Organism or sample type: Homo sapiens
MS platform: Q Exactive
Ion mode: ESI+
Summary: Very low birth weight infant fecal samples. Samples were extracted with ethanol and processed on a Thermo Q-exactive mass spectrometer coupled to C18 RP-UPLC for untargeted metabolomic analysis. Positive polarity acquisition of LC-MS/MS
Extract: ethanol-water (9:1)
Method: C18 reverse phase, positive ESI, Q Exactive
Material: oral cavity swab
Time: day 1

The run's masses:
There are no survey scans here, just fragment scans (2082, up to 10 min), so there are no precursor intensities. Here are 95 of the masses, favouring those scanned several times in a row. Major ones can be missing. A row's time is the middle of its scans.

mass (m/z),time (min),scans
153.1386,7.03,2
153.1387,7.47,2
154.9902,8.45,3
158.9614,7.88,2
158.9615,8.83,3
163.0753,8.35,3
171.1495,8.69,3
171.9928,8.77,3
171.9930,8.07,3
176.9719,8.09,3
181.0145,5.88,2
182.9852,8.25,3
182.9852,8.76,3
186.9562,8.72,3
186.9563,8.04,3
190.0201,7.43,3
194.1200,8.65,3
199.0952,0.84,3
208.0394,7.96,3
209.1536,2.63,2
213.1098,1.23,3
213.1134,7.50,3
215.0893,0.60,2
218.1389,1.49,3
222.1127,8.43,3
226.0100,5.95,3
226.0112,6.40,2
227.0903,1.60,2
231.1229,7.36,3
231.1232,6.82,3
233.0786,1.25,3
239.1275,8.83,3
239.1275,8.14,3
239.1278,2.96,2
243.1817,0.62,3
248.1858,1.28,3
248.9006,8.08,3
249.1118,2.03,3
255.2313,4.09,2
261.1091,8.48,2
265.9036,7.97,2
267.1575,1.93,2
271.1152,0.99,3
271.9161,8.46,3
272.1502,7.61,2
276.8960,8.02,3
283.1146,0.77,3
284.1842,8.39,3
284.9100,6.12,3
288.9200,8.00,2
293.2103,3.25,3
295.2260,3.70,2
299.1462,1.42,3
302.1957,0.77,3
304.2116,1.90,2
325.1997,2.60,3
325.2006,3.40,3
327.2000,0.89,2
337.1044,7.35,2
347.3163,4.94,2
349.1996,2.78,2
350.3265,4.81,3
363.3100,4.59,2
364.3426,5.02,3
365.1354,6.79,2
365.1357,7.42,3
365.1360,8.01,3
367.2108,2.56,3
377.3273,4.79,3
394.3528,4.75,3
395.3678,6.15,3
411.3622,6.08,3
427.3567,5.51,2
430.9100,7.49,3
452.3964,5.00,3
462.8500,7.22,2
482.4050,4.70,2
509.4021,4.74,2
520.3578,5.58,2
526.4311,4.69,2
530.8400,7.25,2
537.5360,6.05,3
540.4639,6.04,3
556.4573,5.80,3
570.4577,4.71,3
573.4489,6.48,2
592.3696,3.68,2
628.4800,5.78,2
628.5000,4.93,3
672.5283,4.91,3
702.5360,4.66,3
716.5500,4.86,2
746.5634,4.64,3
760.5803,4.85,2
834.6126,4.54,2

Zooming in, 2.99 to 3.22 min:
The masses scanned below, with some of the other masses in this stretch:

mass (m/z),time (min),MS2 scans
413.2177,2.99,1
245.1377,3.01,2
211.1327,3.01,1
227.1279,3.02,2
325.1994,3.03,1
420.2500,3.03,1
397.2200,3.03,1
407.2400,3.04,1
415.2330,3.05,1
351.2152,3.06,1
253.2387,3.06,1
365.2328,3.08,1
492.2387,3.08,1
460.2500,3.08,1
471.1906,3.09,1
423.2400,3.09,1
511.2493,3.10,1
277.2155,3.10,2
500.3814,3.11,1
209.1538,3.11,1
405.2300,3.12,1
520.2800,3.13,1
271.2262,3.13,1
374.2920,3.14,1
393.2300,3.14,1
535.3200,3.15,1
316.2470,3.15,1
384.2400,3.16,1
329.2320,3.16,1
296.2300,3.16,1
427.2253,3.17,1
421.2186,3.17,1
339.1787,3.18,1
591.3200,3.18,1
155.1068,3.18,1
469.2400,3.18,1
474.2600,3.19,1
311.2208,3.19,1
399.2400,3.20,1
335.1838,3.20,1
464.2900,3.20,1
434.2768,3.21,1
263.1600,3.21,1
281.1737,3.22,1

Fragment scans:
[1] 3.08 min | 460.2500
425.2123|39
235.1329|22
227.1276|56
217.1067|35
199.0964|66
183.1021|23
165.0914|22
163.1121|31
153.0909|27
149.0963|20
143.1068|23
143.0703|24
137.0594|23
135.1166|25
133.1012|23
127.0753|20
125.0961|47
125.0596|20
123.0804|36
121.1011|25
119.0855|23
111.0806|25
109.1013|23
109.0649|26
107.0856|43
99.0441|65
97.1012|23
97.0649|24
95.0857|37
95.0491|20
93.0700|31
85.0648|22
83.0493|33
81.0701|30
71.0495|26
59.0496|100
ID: Ion formula probably C22H38NO9+.
Fragment ions: 235.1329 = C14H19O3+ | 227.1276 = C12H19O4+ | 217.1067 = C10H17O5+ | 199.0964 = C10H15O4+ | 183.1021 = C10H15O3+ | 165.0914 = C10H13O2+ | 163.1121 = C11H15O+ | 153.0909 = C9H13O2+ | 149.0963 = C10H13O+ | 143.1068 = C8H15O2+ | 143.0703 = C7H11O3+ | 137.0594 = C8H9O2+ | 135.1166 = C10H15+ | 133.1012 = C10H13+ | 127.0753 = C7H11O2+ | 125.0961 = C8H13O+ | 125.0596 = C7H9O2+ | 123.0804 = C8H11O+ | 121.1011 = C9H13+ | 119.0855 = C9H11+ | 111.0806 = C7H11O+ | 109.1013 = C8H13+ | 109.0649 = C7H9O+ | 107.0856 = C8H11+ | 99.0441 = C5H7O2+ | 97.1012 = C7H13+ | 97.0649 = C6H9O+ | 95.0857 = C7H11+ | 95.0491 = C6H7O+ | 93.0700 = C7H9+ | 85.0648 = C5H9O+ | 83.0493 = C5H7O+ | 81.0701 = C6H9+ | 71.0495 = C4H7O+ | 59.0496 = C3H7O+

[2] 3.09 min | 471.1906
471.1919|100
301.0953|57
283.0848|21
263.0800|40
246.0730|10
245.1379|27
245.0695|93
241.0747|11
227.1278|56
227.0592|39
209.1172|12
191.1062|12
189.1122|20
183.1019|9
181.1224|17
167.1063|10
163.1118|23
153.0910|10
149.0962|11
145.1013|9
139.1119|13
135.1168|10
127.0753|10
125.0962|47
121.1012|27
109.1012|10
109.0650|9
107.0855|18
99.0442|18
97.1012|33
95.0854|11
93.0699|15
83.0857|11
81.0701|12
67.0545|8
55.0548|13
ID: Low-mass fragments fit 145.1013 C11H13+, 135.1168 C10H15+, 121.1012 C9H13+, 109.1012 C8H13+, 107.0855 C8H11+, 97.1012 C7H13+, 95.0854 C7H11+, 93.0699 C7H9+, 83.0857 C6H11+, 81.0701 C6H9+, 67.0545 C5H7+, 55.0548 C4H7+. Formula: undetermined. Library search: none.

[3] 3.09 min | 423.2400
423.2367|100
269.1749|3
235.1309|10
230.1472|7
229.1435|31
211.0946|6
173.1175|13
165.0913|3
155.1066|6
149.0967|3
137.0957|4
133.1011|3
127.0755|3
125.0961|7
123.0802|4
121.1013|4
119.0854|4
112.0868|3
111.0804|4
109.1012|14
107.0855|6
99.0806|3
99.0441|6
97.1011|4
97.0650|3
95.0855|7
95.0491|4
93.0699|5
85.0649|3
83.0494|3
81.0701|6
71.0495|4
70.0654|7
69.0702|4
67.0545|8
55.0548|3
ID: Low-mass fragments fit 149.0967 C10H13O+, 133.1011 C10H13+, 121.1013 C9H13+, 119.0854 C9H11+, 109.1012 C8H13+, 107.0855 C8H11+, 97.1011 C7H13+, 95.0855 C7H11+, 93.0699 C7H9+, 81.0701 C6H9+, 70.0654 C4H8N+, 69.0702 C5H9+, 67.0545 C5H7+, 55.0548 C4H7+. Candidate ion formulas, none certain: C24H31N4O3+ 0.11. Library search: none.

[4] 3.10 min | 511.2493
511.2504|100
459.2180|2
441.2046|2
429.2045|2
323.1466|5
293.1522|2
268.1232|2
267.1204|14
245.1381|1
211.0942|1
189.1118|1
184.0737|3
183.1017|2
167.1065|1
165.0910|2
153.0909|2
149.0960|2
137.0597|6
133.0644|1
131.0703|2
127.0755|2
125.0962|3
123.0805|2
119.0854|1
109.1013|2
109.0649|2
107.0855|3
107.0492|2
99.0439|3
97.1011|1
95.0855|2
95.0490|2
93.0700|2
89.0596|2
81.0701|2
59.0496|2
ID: Ion formula probably C24H40NaO10+.
Fragment ions: 511.2504 = C24H40NaO10+ (precursor) | 459.2180 = C20H36NaO10+ | 323.1466 = C15H24NaO6+ | 267.1204 = C12H20NaO5+ | 245.1381 = C12H21O5+ | 211.0942 = C9H16NaO4+ | 189.1118 = C9H17O4+ | 183.1017 = C10H15O3+ | 167.1065 = C10H15O2+ | 165.0910 = C10H13O2+ | 153.0909 = C9H13O2+ | 149.0960 = C10H13O+ | 137.0597 = C8H9O2+ | 133.0644 = C9H9O+ | 131.0703 = C6H11O3+ | 127.0755 = C7H11O2+ | 125.0962 = C8H13O+ | 123.0805 = C8H11O+ | 119.0854 = C9H11+ | 109.1013 = C8H13+ | 109.0649 = C7H9O+ | 107.0855 = C8H11+ | 107.0492 = C7H7O+ | 99.0439 = C5H7O2+ | 97.1011 = C7H13+ | 95.0855 = C7H11+ | 95.0490 = C6H7O+ | 93.0700 = C7H9+ | 89.0596 = C4H9O2+ | 81.0701 = C6H9+ | 59.0496 = C3H7O+

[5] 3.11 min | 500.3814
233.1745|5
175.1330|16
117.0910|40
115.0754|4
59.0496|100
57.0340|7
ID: Likely PPG (8), CC(O)COC(C)COC(C)COC(C)COC(C)COC(C)COC(C)COC(C)CO (C24H50O9, [M+NH4]+).
Candidates for C24H50O9 [M+NH4]+, with the chance of each: PPG (8), CC(O)COC(C)COC(C)COC(C)COC(C)COC(C)COC(C)COC(C)CO: 71% | CC(O)COC(C)COC(C)COC(C)COCC(C)OCC(C)OCC(C)OCC(C)O: 6% | not listed: 23%
Fragment ions: 233.1745 = C12H25O4+ | 175.1330 = C9H19O3+ | 117.0910 = C6H13O2+ | 115.0754 = C6H11O2+ | 59.0496 = C3H7O+ | 57.0340 = C3H5O+

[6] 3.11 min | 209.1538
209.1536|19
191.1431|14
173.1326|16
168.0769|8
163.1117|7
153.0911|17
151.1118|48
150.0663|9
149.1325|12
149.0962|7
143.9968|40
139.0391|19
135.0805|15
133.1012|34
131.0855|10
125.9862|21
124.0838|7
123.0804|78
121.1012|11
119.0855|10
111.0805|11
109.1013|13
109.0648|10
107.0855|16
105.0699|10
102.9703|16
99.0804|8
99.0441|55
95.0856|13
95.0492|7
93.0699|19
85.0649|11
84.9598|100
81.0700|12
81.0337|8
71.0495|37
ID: C13H21O2+; most likely C13H20O2 as [M+H]+. No structure assigned.
Candidates for C13H20O2 [M+H]+, with the chance of each: CC(=O)C=CC12OC1(C)CCCC2(C)C: 7% | CC(=O)C=CC1C(C)=CC(O)CC1(C)C: 6% | not listed: 87%
Fragment ions: 209.1536 = C13H21O2+ (precursor) | 191.1431 = C13H19O+ | 173.1326 = C13H17+ | 163.1117 = C11H15O+ | 153.0911 = C9H13O2+ | 151.1118 = C10H15O+ | 149.1325 = C11H17+ | 149.0962 = C10H13O+ | 135.0805 = C9H11O+ | 133.1012 = C10H13+ | 131.0855 = C10H11+ | 123.0804 = C8H11O+ | 121.1012 = C9H13+ | 119.0855 = C9H11+ | 111.0805 = C7H11O+ | 109.1013 = C8H13+ | 109.0648 = C7H9O+ | 107.0855 = C8H11+ | 105.0699 = C8H9+ | 99.0804 = C6H11O+ | 99.0441 = C5H7O2+ | 95.0856 = C7H11+ | 95.0492 = C6H7O+ | 93.0699 = C7H9+ | 85.0649 = C5H9O+ | 81.0700 = C6H9+ | 81.0337 = C5H5O+ | 71.0495 = C4H7O+

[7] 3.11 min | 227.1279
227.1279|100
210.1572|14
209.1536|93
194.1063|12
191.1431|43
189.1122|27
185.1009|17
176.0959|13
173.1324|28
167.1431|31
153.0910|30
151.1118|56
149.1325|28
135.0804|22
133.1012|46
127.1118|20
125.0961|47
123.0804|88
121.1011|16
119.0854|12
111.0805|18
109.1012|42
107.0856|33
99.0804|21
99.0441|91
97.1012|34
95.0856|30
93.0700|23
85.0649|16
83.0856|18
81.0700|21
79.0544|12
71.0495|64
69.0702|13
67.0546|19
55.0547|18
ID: The ion is C12H19O4+. Possibly formed in the source.
Fragment ions: 227.1279 = C12H19O4+ (precursor) | 189.1122 = C9H17O4+ | 153.0910 = C9H13O2+ | 151.1118 = C10H15O+ | 149.1325 = C11H17+ | 135.0804 = C9H11O+ | 133.1012 = C10H13+ | 127.1118 = C8H15O+ | 125.0961 = C8H13O+ | 123.0804 = C8H11O+ | 121.1011 = C9H13+ | 119.0854 = C9H11+ | 111.0805 = C7H11O+ | 109.1012 = C8H13+ | 107.0856 = C8H11+ | 99.0804 = C6H11O+ | 99.0441 = C5H7O2+ | 97.1012 = C7H13+ | 95.0856 = C7H11+ | 93.0700 = C7H9+ | 85.0649 = C5H9O+ | 83.0856 = C6H11+ | 81.0700 = C6H9+ | 79.0544 = C6H7+ | 71.0495 = C4H7O+ | 69.0702 = C5H9+ | 67.0546 = C5H7+ | 55.0547 = C4H7+

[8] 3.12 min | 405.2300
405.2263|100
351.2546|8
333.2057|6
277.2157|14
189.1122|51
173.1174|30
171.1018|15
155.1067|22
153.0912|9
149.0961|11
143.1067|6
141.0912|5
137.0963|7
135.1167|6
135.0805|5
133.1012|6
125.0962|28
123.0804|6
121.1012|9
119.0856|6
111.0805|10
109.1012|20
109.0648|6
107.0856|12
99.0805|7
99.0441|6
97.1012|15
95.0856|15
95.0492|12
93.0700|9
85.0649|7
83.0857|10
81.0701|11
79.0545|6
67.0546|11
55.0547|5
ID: Low-mass fragments fit 135.1167 C10H15+, 133.1012 C10H13+, 121.1012 C9H13+, 119.0856 C9H11+, 109.1012 C8H13+, 107.0856 C8H11+, 97.1012 C7H13+, 95.0856 C7H11+, 93.0700 C7H9+, 83.0857 C6H11+, 81.0701 C6H9+, 79.0545 C6H7+, 67.0546 C5H7+, 55.0547 C4H7+. Candidate ion formulas, none certain: C20H37O6S+ 0.09. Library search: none.

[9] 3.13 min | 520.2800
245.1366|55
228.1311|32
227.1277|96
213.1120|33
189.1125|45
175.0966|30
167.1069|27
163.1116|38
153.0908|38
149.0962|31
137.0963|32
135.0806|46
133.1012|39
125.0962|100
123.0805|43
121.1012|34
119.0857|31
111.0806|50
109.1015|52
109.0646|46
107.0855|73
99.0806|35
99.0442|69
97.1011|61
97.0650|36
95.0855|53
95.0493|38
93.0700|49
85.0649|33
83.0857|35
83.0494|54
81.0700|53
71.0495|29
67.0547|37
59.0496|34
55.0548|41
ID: Low-mass fragments fit 133.1012 C10H13+, 121.1012 C9H13+, 119.0857 C9H11+, 109.1015 C8H13+, 107.0855 C8H11+, 97.1011 C7H13+, 95.0855 C7H11+, 93.0700 C7H9+, 83.0857 C6H11+, 81.0700 C6H9+, 71.0495 C4H7O+, 67.0547 C5H7+, 59.0496 C3H7O+, 55.0548 C4H7+. Formula: undetermined. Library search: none.

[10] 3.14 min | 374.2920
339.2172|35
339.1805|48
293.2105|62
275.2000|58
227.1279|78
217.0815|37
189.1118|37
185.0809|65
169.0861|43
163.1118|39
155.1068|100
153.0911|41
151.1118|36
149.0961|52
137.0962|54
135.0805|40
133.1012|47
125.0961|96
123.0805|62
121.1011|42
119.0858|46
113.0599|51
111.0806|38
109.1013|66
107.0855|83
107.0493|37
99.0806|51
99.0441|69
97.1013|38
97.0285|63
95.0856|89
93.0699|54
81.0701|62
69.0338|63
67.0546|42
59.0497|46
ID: Ion formula probably C20H40NO5+.
Fragment ions: 293.2105 = C18H29O3+ | 275.2000 = C18H27O2+ | 189.1118 = C9H17O4+ | 185.0809 = C9H13O4+ | 169.0861 = C9H13O3+ | 163.1118 = C11H15O+ | 155.1068 = C9H15O2+ | 153.0911 = C9H13O2+ | 151.1118 = C10H15O+ | 149.0961 = C10H13O+ | 137.0962 = C9H13O+ | 135.0805 = C9H11O+ | 133.1012 = C10H13+ | 125.0961 = C8H13O+ | 123.0805 = C8H11O+ | 121.1011 = C9H13+ | 119.0858 = C9H11+ | 113.0599 = C6H9O2+ | 111.0806 = C7H11O+ | 109.1013 = C8H13+ | 107.0855 = C8H11+ | 107.0493 = C7H7O+ | 99.0806 = C6H11O+ | 99.0441 = C5H7O2+ | 97.1013 = C7H13+ | 97.0285 = C5H5O2+ | 95.0856 = C7H11+ | 93.0699 = C7H9+ | 81.0701 = C6H9+ | 69.0338 = C4H5O+ | 67.0546 = C5H7+ | 59.0497 = C3H7O+

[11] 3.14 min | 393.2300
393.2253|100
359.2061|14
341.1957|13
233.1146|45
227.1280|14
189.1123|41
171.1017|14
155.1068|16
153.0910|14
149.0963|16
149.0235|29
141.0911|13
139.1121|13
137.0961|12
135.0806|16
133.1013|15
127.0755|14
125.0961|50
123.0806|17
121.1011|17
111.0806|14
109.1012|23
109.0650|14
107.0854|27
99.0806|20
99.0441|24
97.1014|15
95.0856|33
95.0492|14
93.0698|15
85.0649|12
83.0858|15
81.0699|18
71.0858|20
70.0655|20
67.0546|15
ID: Low-mass fragments fit 133.1013 C10H13+, 121.1011 C9H13+, 109.1012 C8H13+, 107.0854 C8H11+, 97.1014 C7H13+, 95.0856 C7H11+, 93.0698 C7H9+, 83.0858 C6H11+, 81.0699 C6H9+, 71.0858 C5H11+, 70.0655 C4H8N+, 67.0546 C5H7+. Formula: undetermined. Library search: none.

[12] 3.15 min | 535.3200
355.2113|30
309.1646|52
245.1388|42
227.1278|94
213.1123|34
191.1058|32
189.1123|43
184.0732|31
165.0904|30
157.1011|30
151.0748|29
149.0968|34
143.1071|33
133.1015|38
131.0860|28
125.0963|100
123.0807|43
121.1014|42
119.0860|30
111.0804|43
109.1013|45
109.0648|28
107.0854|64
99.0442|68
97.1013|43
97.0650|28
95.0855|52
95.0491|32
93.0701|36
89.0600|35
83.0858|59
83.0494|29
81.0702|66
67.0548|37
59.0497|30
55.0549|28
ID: Low-mass fragments fit 157.1011 C12H13+, 149.0968 C10H13O+, 143.1071 C8H15O2+, 133.1015 C10H13+, 131.0860 C10H11+, 121.1014 C9H13+, 119.0860 C9H11+, 109.1013 C8H13+, 107.0854 C8H11+, 97.1013 C7H13+, 95.0855 C7H11+, 93.0701 C7H9+, 89.0600 C4H9O2+, 83.0858 C6H11+, 81.0702 C6H9+, 67.0548 C5H7+, 59.0497 C3H7O+, 55.0549 C4H7+. Candidate ion formulas, none certain: C29H47N2O5S+ 0.24. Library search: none.

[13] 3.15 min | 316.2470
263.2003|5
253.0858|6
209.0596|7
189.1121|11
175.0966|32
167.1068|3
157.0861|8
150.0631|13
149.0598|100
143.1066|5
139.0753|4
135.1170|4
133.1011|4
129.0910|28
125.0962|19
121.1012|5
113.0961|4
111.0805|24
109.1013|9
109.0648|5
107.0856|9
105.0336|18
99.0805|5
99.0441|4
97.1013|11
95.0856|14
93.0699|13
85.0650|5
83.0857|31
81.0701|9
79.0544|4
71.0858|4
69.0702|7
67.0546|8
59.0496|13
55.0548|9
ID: Ion formula probably C17H34NO4+. A better scan would help confirm this.
Fragment ions: 263.2003 = C17H27O2+ | 189.1121 = C9H17O4+ | 175.0966 = C8H15O4+ | 157.0861 = C8H13O3+ | 149.0598 = C9H9O2+ | 143.1066 = C8H15O2+ | 139.0753 = C8H11O2+ | 135.1170 = C10H15+ | 129.0910 = C7H13O2+ | 125.0962 = C8H13O+ | 121.1012 = C9H13+ | 113.0961 = C7H13O+ | 111.0805 = C7H11O+ | 109.1013 = C8H13+ | 109.0648 = C7H9O+ | 107.0856 = C8H11+ | 105.0336 = C7H5O+ | 99.0805 = C6H11O+ | 99.0441 = C5H7O2+ | 97.1013 = C7H13+ | 95.0856 = C7H11+ | 93.0699 = C7H9+ | 85.0650 = C5H9O+ | 83.0857 = C6H11+ | 81.0701 = C6H9+ | 71.0858 = C5H11+ | 69.0702 = C5H9+ | 67.0546 = C5H7+ | 59.0496 = C3H7O+ | 55.0548 = C4H7+

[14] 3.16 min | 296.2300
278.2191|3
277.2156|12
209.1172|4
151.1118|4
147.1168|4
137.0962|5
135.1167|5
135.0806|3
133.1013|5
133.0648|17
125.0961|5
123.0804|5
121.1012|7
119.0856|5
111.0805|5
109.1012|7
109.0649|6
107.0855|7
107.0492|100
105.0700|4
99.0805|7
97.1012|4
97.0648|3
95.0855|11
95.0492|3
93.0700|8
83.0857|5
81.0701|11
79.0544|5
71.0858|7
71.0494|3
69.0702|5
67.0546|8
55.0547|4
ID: Tentatively the lipid FA 18:3;O (C18H30O3, [M+H]+). The selected precursor is its M+1 isotope peak.

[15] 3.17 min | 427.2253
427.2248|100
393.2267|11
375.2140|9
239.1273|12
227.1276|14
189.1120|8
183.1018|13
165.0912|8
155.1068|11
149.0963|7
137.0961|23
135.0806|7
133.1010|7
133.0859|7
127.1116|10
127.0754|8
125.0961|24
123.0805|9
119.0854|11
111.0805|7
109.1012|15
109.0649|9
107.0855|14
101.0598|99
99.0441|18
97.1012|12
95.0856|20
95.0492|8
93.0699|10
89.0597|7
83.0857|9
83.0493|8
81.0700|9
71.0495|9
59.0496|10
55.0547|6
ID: Low-mass fragments fit 133.1010 C10H13+, 119.0854 C9H11+, 109.1012 C8H13+, 107.0855 C8H11+, 97.1012 C7H13+, 95.0856 C7H11+, 93.0699 C7H9+, 89.0597 C4H9O2+, 83.0857 C6H11+, 81.0700 C6H9+, 59.0496 C3H7O+, 55.0547 C4H7+. Candidate ion formulas, none certain: C22H36O6P+ 0.42. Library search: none.

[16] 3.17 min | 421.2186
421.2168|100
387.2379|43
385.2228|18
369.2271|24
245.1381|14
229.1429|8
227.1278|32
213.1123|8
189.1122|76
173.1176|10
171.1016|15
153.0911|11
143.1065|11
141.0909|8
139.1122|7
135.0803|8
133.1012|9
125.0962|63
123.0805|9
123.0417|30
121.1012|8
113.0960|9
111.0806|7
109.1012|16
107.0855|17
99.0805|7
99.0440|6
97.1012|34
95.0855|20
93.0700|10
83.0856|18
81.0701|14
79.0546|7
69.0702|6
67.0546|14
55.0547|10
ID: Ion formula probably C21H34NaO7+. This ion alone may not settle the call.
Fragment ions: 421.2168 = C21H34NaO7+ (precursor) | 385.2228 = C20H33O7+ | 245.1381 = C12H21O5+ | 229.1429 = C12H21O4+ | 227.1278 = C12H19O4+ | 213.1123 = C11H17O4+ | 189.1122 = C9H17O4+ | 173.1176 = C9H17O3+ | 171.1016 = C9H15O3+ | 153.0911 = C9H13O2+ | 143.1065 = C8H15O2+ | 141.0909 = C8H13O2+ | 139.1122 = C9H15O+ | 135.0803 = C9H11O+ | 133.1012 = C10H13+ | 125.0962 = C8H13O+ | 123.0805 = C8H11O+ | 123.0417 = C5H8NaO2+ | 121.1012 = C9H13+ | 113.0960 = C7H13O+ | 111.0806 = C7H11O+ | 109.1012 = C8H13+ | 107.0855 = C8H11+ | 99.0805 = C6H11O+ | 99.0440 = C5H7O2+ | 97.1012 = C7H13+ | 95.0855 = C7H11+ | 93.0700 = C7H9+ | 83.0856 = C6H11+ | 81.0701 = C6H9+ | 79.0546 = C6H7+ | 69.0702 = C5H9+ | 67.0546 = C5H7+ | 55.0547 = C4H7+

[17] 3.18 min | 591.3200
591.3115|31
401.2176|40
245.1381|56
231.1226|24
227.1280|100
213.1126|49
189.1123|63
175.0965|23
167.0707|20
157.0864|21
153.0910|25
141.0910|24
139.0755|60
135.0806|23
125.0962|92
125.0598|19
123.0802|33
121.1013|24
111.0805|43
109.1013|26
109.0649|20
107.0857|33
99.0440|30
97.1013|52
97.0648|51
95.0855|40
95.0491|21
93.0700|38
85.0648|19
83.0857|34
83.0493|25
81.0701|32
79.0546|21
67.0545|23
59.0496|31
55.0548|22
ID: Low-mass fragments fit 157.0864 C8H13O3+, 121.1013 C9H13+, 109.1013 C8H13+, 107.0857 C8H11+, 97.1013 C7H13+, 95.0855 C7H11+, 93.0700 C7H9+, 83.0857 C6H11+, 81.0701 C6H9+, 79.0546 C6H7+, 67.0545 C5H7+, 59.0496 C3H7O+, 55.0548 C4H7+. Candidate ion formulas, none certain: C25H51O15+ 0.18; C32H47O10+ 0.08. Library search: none.

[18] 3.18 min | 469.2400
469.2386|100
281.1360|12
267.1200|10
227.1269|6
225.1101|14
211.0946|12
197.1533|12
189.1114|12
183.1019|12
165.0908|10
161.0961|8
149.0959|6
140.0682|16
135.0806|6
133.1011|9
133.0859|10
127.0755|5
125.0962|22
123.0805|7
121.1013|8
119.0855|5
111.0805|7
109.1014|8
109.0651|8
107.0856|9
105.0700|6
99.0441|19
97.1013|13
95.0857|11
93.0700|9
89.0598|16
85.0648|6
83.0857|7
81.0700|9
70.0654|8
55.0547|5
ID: Low-mass fragments fit 133.1011 C10H13+, 121.1013 C9H13+, 119.0855 C9H11+, 109.1014 C8H13+, 107.0856 C8H11+, 105.0700 C8H9+, 97.1013 C7H13+, 95.0857 C7H11+, 93.0700 C7H9+, 89.0598 C4H9O2+, 83.0857 C6H11+, 81.0700 C6H9+, 70.0654 C4H8N+, 55.0547 C4H7+. Formula: undetermined. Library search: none.

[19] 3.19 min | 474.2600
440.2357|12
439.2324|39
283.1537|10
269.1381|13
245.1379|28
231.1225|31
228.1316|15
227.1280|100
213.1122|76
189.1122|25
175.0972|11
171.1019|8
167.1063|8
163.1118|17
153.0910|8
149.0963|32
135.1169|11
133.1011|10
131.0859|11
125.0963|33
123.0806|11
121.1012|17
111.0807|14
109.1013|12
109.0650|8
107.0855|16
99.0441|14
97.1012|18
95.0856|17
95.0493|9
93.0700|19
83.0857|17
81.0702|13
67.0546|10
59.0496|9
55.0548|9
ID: Low-mass fragments fit 135.1169 C10H15+, 133.1011 C10H13+, 131.0859 C10H11+, 121.1012 C9H13+, 109.1013 C8H13+, 107.0855 C8H11+, 97.1012 C7H13+, 95.0856 C7H11+, 93.0700 C7H9+, 83.0857 C6H11+, 81.0702 C6H9+, 67.0546 C5H7+, 59.0496 C3H7O+, 55.0548 C4H7+. Formula: undetermined. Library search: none.

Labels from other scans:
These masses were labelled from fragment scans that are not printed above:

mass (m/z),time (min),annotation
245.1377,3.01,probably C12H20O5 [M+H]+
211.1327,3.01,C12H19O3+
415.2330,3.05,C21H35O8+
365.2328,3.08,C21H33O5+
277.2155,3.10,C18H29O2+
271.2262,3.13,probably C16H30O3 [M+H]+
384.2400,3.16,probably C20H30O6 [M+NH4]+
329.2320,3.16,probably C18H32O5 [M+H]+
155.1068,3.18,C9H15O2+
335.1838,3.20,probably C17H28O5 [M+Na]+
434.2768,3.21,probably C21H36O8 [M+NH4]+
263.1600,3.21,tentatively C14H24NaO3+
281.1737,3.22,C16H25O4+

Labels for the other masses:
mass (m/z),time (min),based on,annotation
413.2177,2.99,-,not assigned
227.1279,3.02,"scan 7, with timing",probably [M+H-H2O]+ of the molecule that gives 245.1377 (C12H20O5)
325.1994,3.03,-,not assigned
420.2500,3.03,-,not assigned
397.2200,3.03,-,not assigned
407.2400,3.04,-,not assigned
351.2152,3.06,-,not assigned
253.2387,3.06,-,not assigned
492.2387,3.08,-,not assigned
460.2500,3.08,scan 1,tentatively C22H38NO9+
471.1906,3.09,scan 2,not assigned
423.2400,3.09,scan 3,not assigned
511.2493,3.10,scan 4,tentatively C24H40NaO10+
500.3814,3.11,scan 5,"likely PPG (8), C24H50O9 [M+NH4]+, usually a lab contaminant"
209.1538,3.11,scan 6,probably C13H20O2 [M+H]+
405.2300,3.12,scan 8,not assigned
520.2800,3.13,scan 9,not assigned
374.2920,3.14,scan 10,tentatively C20H40NO5+
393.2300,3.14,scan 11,not assigned
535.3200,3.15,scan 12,not assigned
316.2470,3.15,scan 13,tentatively C17H34NO4+
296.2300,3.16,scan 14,perhaps an isotope peak of C18H31O3+
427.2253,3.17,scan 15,not assigned
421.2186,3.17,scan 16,tentatively C21H34NaO7+
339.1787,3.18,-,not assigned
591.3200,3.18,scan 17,not assigned
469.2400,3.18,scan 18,not assigned
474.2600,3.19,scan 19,not assigned
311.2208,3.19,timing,probably [M+H-H2O]+ of the molecule that gives 329.2320 (C18H32O5)
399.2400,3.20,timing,probably [M+H-H2O]+ of the molecule that gives 434.2768 (C21H36O8)
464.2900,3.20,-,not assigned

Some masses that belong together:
- At 3.01 min, 2 masses probably come from one molecule, C12H20O5: 245.1377 [M+H]+ and 227.1279 [M+H-H2O]+.
- At 3.16 min, 2 masses probably come from one molecule, C18H32O5: 329.2320 [M+H]+ and 311.2208 [M+H-H2O]+.
- At 3.21 min, 2 masses probably come from one molecule, C21H36O8: 434.2768 [M+NH4]+ and 399.2400 [M+H-H2O]+.